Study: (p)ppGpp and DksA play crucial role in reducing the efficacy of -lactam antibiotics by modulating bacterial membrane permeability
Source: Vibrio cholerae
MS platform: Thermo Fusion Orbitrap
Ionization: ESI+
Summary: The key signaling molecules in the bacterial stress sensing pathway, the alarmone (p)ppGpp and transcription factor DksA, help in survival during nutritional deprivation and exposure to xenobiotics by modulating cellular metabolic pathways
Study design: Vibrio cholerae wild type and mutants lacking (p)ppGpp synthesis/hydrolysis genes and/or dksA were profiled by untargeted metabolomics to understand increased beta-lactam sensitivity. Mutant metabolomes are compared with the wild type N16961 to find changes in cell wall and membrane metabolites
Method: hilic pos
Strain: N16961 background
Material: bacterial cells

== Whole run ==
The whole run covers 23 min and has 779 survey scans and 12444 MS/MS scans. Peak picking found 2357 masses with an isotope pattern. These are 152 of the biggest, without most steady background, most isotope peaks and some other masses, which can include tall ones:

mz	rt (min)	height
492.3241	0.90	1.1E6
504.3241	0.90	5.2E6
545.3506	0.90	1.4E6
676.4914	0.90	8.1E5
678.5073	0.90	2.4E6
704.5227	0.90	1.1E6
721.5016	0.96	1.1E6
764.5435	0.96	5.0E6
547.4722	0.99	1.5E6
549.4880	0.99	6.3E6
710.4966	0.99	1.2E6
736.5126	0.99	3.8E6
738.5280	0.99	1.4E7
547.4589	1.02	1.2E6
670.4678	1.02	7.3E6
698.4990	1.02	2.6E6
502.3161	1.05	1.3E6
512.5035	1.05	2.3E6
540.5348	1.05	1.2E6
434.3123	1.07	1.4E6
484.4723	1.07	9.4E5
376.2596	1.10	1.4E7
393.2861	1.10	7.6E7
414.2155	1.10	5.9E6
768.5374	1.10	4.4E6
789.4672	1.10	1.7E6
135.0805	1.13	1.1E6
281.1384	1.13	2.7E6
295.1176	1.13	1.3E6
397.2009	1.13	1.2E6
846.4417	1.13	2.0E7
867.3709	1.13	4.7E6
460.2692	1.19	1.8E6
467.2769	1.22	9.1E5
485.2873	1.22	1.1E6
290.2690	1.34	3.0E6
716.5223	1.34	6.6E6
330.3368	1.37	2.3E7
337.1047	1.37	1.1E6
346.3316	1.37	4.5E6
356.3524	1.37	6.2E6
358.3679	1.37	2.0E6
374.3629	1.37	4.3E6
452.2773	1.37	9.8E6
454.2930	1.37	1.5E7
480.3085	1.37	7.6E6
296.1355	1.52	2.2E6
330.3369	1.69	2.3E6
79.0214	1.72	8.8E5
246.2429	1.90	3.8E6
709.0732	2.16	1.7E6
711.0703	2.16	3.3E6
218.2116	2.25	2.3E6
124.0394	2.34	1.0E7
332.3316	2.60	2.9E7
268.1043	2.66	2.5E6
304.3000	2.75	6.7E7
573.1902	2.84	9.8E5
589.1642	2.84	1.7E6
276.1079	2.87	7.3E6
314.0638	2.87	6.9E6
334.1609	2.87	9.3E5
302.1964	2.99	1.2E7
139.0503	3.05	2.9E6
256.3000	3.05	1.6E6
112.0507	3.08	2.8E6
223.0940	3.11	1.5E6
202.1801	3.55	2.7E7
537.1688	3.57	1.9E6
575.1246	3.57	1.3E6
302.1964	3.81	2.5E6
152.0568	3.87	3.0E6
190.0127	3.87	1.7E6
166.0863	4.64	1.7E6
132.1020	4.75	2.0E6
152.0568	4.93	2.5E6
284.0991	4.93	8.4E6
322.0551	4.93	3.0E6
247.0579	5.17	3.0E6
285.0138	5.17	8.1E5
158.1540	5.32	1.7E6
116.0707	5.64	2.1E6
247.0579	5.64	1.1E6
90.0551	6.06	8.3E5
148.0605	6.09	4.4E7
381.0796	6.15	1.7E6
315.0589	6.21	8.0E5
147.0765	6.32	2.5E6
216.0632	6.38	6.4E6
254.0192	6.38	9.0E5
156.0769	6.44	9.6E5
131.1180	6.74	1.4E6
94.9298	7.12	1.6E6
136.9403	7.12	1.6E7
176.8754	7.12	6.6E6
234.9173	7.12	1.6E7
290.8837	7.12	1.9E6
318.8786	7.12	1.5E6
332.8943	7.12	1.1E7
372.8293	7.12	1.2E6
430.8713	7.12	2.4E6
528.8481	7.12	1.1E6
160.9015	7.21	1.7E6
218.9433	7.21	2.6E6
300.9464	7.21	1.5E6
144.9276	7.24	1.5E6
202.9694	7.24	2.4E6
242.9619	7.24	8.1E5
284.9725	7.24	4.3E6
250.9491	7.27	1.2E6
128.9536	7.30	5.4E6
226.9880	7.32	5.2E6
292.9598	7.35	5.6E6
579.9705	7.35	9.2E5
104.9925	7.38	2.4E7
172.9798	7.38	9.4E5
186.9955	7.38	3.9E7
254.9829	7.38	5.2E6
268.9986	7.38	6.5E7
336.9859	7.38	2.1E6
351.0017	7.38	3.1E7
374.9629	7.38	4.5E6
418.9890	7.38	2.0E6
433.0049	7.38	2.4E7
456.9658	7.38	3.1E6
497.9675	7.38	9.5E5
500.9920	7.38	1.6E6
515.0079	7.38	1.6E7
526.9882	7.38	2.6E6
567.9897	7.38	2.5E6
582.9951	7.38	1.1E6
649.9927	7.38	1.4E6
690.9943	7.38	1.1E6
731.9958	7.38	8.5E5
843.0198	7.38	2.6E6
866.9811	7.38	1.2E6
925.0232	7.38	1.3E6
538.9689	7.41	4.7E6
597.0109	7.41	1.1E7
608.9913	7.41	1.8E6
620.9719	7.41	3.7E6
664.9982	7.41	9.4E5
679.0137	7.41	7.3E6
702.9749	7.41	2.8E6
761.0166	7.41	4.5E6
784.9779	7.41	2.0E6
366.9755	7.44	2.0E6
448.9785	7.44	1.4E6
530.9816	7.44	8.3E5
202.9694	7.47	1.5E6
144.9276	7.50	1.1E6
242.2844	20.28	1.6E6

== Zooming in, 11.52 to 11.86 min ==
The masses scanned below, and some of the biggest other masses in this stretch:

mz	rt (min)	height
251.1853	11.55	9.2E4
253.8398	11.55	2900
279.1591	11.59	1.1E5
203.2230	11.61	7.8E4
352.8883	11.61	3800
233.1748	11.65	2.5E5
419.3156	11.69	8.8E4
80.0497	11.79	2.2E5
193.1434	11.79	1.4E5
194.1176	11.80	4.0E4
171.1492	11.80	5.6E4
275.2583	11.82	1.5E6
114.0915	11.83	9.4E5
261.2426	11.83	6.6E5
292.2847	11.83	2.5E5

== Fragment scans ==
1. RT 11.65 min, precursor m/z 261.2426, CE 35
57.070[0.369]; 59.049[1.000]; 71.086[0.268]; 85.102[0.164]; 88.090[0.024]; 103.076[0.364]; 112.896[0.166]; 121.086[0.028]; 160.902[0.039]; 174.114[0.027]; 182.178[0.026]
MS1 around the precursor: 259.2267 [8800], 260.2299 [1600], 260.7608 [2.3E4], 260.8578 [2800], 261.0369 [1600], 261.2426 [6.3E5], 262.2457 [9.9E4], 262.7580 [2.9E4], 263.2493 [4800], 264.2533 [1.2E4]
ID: Likely formula C15H32O3 ([M+H]+, ion C15H33O3+). Confidence 0.97.
Ranked candidates for C15H32O3 [M+H]+:
- 0.45 1-[2-(2-methoxyethoxy)ethoxy]decane, CCCCCCCCCCOCCOCCOC
- 0.55 something else
Peak assignments:
- 103.076 = C5H11O2+
- 85.102 = C6H13+
- 71.086 = C5H11+
- 59.049 = C3H7O+
- 57.070 = C4H9+

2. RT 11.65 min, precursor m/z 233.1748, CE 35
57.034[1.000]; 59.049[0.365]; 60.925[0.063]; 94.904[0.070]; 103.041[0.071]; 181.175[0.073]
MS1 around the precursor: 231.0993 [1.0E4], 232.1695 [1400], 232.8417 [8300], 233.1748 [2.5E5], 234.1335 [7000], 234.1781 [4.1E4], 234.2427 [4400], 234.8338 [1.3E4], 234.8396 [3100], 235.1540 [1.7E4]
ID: Ion formula C12H25O4+; adduct and structure open. Confidence 0.91.
Ranked candidates for C12H24O4 [M+H]+:
- 0.20 3-[3-(3-prop-2-enoxypropoxy)propoxy]propan-1-ol, C=CCOCCCOCCCOCCCO
- 0.08 2,3-dibutoxy-1,4-dioxane, CCCCOC1OCCOC1OCCCC
- 0.03 CC=COC(C)COCC(C)OCC(C)O (in silico)
- 0.69 something else
Peak assignments:
- 59.049 = C3H7O+
- 57.034 = C3H5O+

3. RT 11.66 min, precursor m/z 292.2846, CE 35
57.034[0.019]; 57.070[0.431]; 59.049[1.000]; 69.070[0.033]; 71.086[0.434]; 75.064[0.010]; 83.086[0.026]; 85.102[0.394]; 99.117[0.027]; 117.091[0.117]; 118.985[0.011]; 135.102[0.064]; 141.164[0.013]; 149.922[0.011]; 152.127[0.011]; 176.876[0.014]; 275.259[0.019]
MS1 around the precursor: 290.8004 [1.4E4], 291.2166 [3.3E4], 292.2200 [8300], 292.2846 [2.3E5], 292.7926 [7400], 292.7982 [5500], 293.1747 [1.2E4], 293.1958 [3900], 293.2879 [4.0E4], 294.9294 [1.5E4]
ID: Likely formula C16H34O3 ([M+NH4]+, ion C16H38NO3+). Confidence 0.95.
Peak assignments:
- 135.102 = C6H15O3+
- 117.091 = C6H13O2+
- 85.102 = C6H13+
- 71.086 = C5H11+
- 59.049 = C3H7O+
- 57.070 = C4H9+

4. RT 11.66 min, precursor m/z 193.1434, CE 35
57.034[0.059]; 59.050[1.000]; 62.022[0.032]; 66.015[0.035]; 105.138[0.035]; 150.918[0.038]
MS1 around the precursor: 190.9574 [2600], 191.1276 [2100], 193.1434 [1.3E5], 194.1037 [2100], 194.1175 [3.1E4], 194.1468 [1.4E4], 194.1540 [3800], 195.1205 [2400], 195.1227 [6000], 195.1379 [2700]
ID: Ion formula C9H21O4+; adduct and structure open. Confidence 0.95.
Ranked candidates for C9H20O4 [M+H]+:
- 0.26 2-[2-(2-hydroxypropoxy)propoxy]propan-1-ol, CC(O)COC(C)COC(C)CO
- 0.04 CC(CO)OCCCOCCCO (in silico)
- 0.03 CCOCCC(OCC)OCCO (in silico)
- 0.67 something else
Peak assignments:
- 59.050 = C3H7O+
- 57.034 = C3H5O+

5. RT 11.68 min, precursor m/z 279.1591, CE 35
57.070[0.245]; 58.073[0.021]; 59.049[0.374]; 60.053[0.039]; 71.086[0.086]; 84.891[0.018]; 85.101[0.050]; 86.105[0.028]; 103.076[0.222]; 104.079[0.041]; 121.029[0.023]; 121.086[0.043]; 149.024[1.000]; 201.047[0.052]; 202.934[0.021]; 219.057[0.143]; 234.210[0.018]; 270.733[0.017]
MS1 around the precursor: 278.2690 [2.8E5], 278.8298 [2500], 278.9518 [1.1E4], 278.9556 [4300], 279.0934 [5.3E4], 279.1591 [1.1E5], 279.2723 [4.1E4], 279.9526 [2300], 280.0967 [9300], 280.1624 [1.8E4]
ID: Ion formula C16H23O4+; adduct and structure open. Confidence 1.00.
Ranked candidates for C16H22O4 [M+H]+:
- 0.16 Diisobutyl phthalate, CC(C)COC(=O)c1ccccc1C(=O)OCC(C)C
- 0.07 Octyl hydrogen phthalate, CCCCCCCCOC(=O)c1ccccc1C(=O)O
- 0.05 Dibutyl phthalate, CCCCOC(=O)c1ccccc1C(=O)OCCCC
- 0.72 something else
Peak assignments:
- 149.024 = C8H5O3+
- 121.086 = C5H13O3+
- 103.076 = C5H11O2+
- 85.101 = C6H13+
- 71.086 = C5H11+
- 59.049 = C3H7O+
- 57.070 = C4H9+

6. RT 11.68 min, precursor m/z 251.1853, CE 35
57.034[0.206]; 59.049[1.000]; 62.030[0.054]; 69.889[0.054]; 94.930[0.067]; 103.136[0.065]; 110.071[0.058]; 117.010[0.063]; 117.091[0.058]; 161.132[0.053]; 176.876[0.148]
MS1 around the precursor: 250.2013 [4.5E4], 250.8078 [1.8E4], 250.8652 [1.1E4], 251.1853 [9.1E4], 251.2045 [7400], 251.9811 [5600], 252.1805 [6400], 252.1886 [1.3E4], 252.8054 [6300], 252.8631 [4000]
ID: Ion formula C12H27O5+; adduct and structure open. Another ion of the same compound would help confirm this. Confidence 0.95.
Peak assignments:
- 161.132 = C12H17+
- 117.091 = C6H13O2+
- 59.049 = C3H7O+
- 57.034 = C3H5O+

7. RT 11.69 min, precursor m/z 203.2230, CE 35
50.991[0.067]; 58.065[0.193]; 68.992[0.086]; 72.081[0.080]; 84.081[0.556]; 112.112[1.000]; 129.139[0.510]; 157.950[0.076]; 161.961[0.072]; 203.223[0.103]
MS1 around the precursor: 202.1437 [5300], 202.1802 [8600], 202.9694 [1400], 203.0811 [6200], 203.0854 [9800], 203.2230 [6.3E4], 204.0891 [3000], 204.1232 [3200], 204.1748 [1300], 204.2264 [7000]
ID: C10H26N4, seen as [M+H]+. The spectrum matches Spermine, NCCCNCCCCNCCCN (MSI level 2).
Peak assignments:
- 203.223 = C10H27N4+ (precursor)
- 129.139 = C7H17N2+ (C3H10N2 lost)
- 84.081 = C5H10N+
- 72.081 = C4H10N+
- 58.065 = C3H8N+

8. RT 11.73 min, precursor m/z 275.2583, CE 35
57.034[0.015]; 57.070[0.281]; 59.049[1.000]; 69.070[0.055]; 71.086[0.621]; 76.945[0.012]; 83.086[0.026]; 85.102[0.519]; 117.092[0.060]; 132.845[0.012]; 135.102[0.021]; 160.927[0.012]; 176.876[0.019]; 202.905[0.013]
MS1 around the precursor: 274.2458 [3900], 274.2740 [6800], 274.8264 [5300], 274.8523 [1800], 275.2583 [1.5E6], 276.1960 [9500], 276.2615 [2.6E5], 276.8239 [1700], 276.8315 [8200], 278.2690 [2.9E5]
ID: Likely formula C16H34O3 ([M+H]+, ion C16H35O3+). Confidence 0.99.
Ranked candidates for C16H34O3 [M+H]+:
- 0.11 1-(1-decoxypropan-2-yloxy)propan-2-ol, CCCCCCCCCCOCC(C)OCC(C)O
- 0.08 CC(C)CCCC(C)CCOCC(C)OCC(C)O (in silico)
- 0.81 something else
Peak assignments:
- 117.092 = C6H13O2+
- 85.102 = C6H13+
- 71.086 = C5H11+
- 69.070 = C5H9+
- 59.049 = C3H7O+
- 57.070 = C4H9+

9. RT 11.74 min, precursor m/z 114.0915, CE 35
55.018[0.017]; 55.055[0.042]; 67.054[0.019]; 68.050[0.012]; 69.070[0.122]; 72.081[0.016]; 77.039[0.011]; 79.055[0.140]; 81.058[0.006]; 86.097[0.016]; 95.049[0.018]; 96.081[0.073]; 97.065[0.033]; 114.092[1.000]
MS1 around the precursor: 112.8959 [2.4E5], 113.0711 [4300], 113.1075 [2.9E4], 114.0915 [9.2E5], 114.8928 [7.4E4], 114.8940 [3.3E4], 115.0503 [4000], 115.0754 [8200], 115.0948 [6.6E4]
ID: Ion formula C6H12NO+; adduct and structure open. Confidence 1.00.
Peak assignments:
- 114.092 = C6H12NO+ (precursor)
- 97.065 = C6H9O+ (NH3 lost)
- 96.081 = C6H10N+ (H2O lost)
- 86.097 = C5H12N+ (CO lost)
- 79.055 = C6H7+ (H2O + NH3 lost)
- 72.081 = C4H10N+ (C2H2O lost)
- 69.070 = C5H9+ (CH3NO lost)
- 68.050 = C4H6N+ (C2H6O lost)
- 67.054 = C5H7+ (CH5NO lost)
- 55.055 = C4H7+ (C2H5NO lost)
- 55.018 = C3H3O+ (C3H9N lost)

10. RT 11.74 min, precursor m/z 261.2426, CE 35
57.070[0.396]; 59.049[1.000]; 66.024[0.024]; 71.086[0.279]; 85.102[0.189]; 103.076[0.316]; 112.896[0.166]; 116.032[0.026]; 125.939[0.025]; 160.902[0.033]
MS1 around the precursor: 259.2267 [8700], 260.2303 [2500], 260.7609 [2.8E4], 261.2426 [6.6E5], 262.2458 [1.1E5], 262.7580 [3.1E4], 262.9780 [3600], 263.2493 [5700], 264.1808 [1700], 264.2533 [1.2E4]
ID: Likely formula C15H32O3 ([M+H]+, ion C15H33O3+). Confidence 0.97.
Ranked candidates for C15H32O3 [M+H]+:
- 0.45 1-[2-(2-methoxyethoxy)ethoxy]decane, CCCCCCCCCCOCCOCCOC
- 0.55 something else
Peak assignments:
- 103.076 = C5H11O2+
- 85.102 = C6H13+
- 71.086 = C5H11+
- 59.049 = C3H7O+
- 57.070 = C4H9+

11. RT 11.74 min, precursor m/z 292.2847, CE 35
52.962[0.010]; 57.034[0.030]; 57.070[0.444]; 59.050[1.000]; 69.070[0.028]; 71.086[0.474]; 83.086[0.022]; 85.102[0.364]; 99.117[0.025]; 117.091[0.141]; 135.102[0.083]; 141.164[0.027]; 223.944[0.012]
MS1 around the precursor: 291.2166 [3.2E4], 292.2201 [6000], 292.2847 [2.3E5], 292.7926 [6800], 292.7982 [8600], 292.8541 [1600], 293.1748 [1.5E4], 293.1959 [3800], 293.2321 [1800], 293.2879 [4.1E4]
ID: Likely formula C16H34O3 ([M+NH4]+, ion C16H38NO3+). Confidence 0.95.
Peak assignments:
- 135.102 = C6H15O3+
- 117.091 = C6H13O2+
- 85.102 = C6H13+
- 71.086 = C5H11+
- 59.050 = C3H7O+
- 57.070 = C4H9+

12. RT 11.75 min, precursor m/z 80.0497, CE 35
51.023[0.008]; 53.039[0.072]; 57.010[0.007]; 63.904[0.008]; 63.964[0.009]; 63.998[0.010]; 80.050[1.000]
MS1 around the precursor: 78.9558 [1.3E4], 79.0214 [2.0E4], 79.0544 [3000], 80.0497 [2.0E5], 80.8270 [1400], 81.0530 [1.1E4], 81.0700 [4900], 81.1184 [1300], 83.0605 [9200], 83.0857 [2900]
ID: Ion formula C5H6N+; adduct and structure open. Confidence 1.00.
Peak assignments:
- 80.050 = C5H6N+ (precursor)
- 53.039 = C4H5+ (HCN lost)
- 51.023 = C4H3+ (CH3N lost)

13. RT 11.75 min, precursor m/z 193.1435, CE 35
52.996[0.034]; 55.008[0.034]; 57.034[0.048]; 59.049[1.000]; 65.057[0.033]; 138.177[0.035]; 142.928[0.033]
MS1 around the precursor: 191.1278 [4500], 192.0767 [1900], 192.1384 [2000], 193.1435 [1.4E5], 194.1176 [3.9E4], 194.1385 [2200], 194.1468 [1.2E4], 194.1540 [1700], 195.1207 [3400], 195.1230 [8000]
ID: Ion formula C9H21O4+; adduct and structure open. Confidence 0.93.
Ranked candidates for C9H20O4 [M+H]+:
- 0.26 2-[2-(2-hydroxypropoxy)propoxy]propan-1-ol, CC(O)COC(C)COC(C)CO
- 0.11 3-[3-(3-hydroxypropoxy)propoxy]propan-1-ol, OCCCOCCCOCCCO
- 0.04 CC(CO)OCCCOCCCO (in silico)
- 0.59 something else
Peak assignments:
- 59.049 = C3H7O+
- 57.034 = C3H5O+

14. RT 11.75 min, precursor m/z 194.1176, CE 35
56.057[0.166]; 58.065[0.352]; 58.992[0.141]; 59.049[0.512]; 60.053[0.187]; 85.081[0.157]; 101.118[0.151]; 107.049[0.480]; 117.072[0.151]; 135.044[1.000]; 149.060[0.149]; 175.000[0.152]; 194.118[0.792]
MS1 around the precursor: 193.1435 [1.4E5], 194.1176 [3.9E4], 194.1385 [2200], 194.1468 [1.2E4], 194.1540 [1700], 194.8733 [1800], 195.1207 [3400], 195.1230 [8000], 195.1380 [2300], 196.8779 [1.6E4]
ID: Ion formula C11H16NO2+; adduct and structure open. Confidence 1.00.
Ranked candidates for C11H16NO2 [M]+:
- 0.33 (4-carboxyphenyl)methyl-trimethylazanium, C[N+](C)(C)Cc1ccc(C(=O)O)cc1
- 0.67 something else
Peak assignments:
- 194.118 = C11H16NO2+ (precursor)
- 149.060 = C9H9O2+ (C2H7N lost)
- 135.044 = C8H7O2+ (C3H9N lost)
- 107.049 = C7H7O+ (C4H9NO lost)
- 59.049 = C3H7O+
- 58.065 = C3H8N+

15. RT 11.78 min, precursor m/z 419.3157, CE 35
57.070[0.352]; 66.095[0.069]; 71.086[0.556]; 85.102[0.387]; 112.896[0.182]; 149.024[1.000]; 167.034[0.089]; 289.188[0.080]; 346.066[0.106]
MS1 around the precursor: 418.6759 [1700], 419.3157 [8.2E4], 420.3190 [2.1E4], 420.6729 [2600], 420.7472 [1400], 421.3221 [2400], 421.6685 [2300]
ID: Level 4: C26H43O4+.
Peak assignments:
- 167.034 = C8H7O4+
- 149.024 = C8H5O3+
- 85.102 = C6H13+
- 71.086 = C5H11+
- 57.070 = C4H9+

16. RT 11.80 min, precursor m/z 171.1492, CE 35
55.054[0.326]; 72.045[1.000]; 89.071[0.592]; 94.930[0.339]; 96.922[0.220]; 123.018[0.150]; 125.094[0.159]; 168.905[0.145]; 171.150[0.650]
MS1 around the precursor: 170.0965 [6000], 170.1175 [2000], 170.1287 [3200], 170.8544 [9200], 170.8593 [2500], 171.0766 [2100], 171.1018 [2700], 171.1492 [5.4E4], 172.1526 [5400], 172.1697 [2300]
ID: Likely formula C9H18N2O ([M+H]+, ion C9H19N2O+). Confidence 0.96.
Ranked candidates for C9H18N2O [M+H]+:
- 0.32 3-Cyclohexyl-1,1-dimethylurea, CN(C)C(=O)NC1CCCCC1
- 0.04 N,N,4,4,6-pentamethyl-5,6-dihydro-1,3-oxazin-2-amine, CC1CC(C)(C)N=C(N(C)C)O1
- 0.64 something else
Peak assignments:
- 171.150 = C9H19N2O+ (precursor)
- 89.071 = C3H9N2O+ (C6H10 lost)
- 72.045 = C3H6NO+ (C6H13N lost)
- 55.054 = C4H7+

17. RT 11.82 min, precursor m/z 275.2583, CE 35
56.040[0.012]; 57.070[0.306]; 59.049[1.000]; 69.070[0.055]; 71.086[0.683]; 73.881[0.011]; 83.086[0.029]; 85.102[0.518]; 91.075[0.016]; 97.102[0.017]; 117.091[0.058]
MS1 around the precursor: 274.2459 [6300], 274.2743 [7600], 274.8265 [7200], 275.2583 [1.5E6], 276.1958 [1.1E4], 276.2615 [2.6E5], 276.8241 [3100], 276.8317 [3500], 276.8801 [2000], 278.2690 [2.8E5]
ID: Likely formula C16H34O3 ([M+H]+, ion C16H35O3+). Confidence 0.99.
Ranked candidates for C16H34O3 [M+H]+:
- 0.11 1-(1-decoxypropan-2-yloxy)propan-2-ol, CCCCCCCCCCOCC(C)OCC(C)O
- 0.08 CC(C)CCCC(C)CCOCC(C)OCC(C)O (in silico)
- 0.81 something else
Peak assignments:
- 117.091 = C6H13O2+
- 85.102 = C6H13+
- 71.086 = C5H11+
- 69.070 = C5H9+
- 59.049 = C3H7O+
- 57.070 = C4H9+

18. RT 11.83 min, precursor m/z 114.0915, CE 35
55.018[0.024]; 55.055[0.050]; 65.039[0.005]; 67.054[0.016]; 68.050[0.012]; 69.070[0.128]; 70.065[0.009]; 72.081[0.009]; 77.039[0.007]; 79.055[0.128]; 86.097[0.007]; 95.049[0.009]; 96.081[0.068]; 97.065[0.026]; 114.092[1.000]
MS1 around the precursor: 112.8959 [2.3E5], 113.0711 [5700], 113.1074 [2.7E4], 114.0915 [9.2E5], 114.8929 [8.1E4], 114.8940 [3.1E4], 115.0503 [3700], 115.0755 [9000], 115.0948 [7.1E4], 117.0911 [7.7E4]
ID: Ion formula C6H12NO+; adduct and structure open. Confidence 1.00.
Peak assignments:
- 114.092 = C6H12NO+ (precursor)
- 97.065 = C6H9O+ (NH3 lost)
- 96.081 = C6H10N+ (H2O lost)
- 86.097 = C5H12N+ (CO lost)
- 79.055 = C6H7+ (H2O + NH3 lost)
- 72.081 = C4H10N+ (C2H2O lost)
- 70.065 = C4H8N+ (C2H4O lost)
- 69.070 = C5H9+ (CH3NO lost)
- 68.050 = C4H6N+ (C2H6O lost)
- 67.054 = C5H7+ (CH5NO lost)
- 65.039 = C5H5+
- 55.055 = C4H7+ (C2H5NO lost)
- 55.018 = C3H3O+ (C3H9N lost)

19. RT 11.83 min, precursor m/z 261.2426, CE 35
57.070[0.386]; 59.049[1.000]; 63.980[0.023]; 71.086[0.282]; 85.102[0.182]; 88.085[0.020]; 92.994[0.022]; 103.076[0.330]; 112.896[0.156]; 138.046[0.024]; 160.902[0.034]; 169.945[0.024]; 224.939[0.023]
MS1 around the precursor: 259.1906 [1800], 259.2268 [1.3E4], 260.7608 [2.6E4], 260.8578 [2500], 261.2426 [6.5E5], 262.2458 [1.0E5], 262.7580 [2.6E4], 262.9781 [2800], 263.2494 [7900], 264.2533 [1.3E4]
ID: Likely formula C15H32O3 ([M+H]+, ion C15H33O3+). Confidence 0.97.
Ranked candidates for C15H32O3 [M+H]+:
- 0.45 1-[2-(2-methoxyethoxy)ethoxy]decane, CCCCCCCCCCOCCOCCOC
- 0.55 something else
Peak assignments:
- 103.076 = C5H11O2+
- 85.102 = C6H13+
- 71.086 = C5H11+
- 59.049 = C3H7O+
- 57.070 = C4H9+

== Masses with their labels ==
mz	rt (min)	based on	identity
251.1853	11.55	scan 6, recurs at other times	probably C12H27O5+ (perhaps background, or a peak's tail)
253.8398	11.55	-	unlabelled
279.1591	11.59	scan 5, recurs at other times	C16H23O4+ (perhaps background, or a peak's tail)
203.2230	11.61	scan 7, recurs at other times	putatively Spermine, C10H26N4 [M+H]+ (perhaps background, or a peak's tail)
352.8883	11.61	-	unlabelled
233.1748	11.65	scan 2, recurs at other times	C12H25O4+ (perhaps background, or a peak's tail)
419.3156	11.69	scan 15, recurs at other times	C26H43O4+ (perhaps background, or a peak's tail)
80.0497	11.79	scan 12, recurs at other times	C5H6N+ (perhaps background, or a peak's tail)
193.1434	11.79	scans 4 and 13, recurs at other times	C9H21O4+ (perhaps background, or a peak's tail)
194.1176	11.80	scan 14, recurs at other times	C11H16NO2+ (perhaps background, or a peak's tail)
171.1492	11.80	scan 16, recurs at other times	probably C9H18N2O [M+H]+ (perhaps background, or a peak's tail)
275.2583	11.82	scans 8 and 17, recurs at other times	probably C16H34O3 [M+H]+ (perhaps background, or a peak's tail)
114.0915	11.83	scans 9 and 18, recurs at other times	C6H12NO+ (perhaps background, or a peak's tail)
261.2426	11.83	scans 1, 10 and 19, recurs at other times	probably C15H32O3 [M+H]+ (perhaps background, or a peak's tail)
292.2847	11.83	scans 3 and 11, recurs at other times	probably C16H34O3 [M+NH4]+ (perhaps background, or a peak's tail)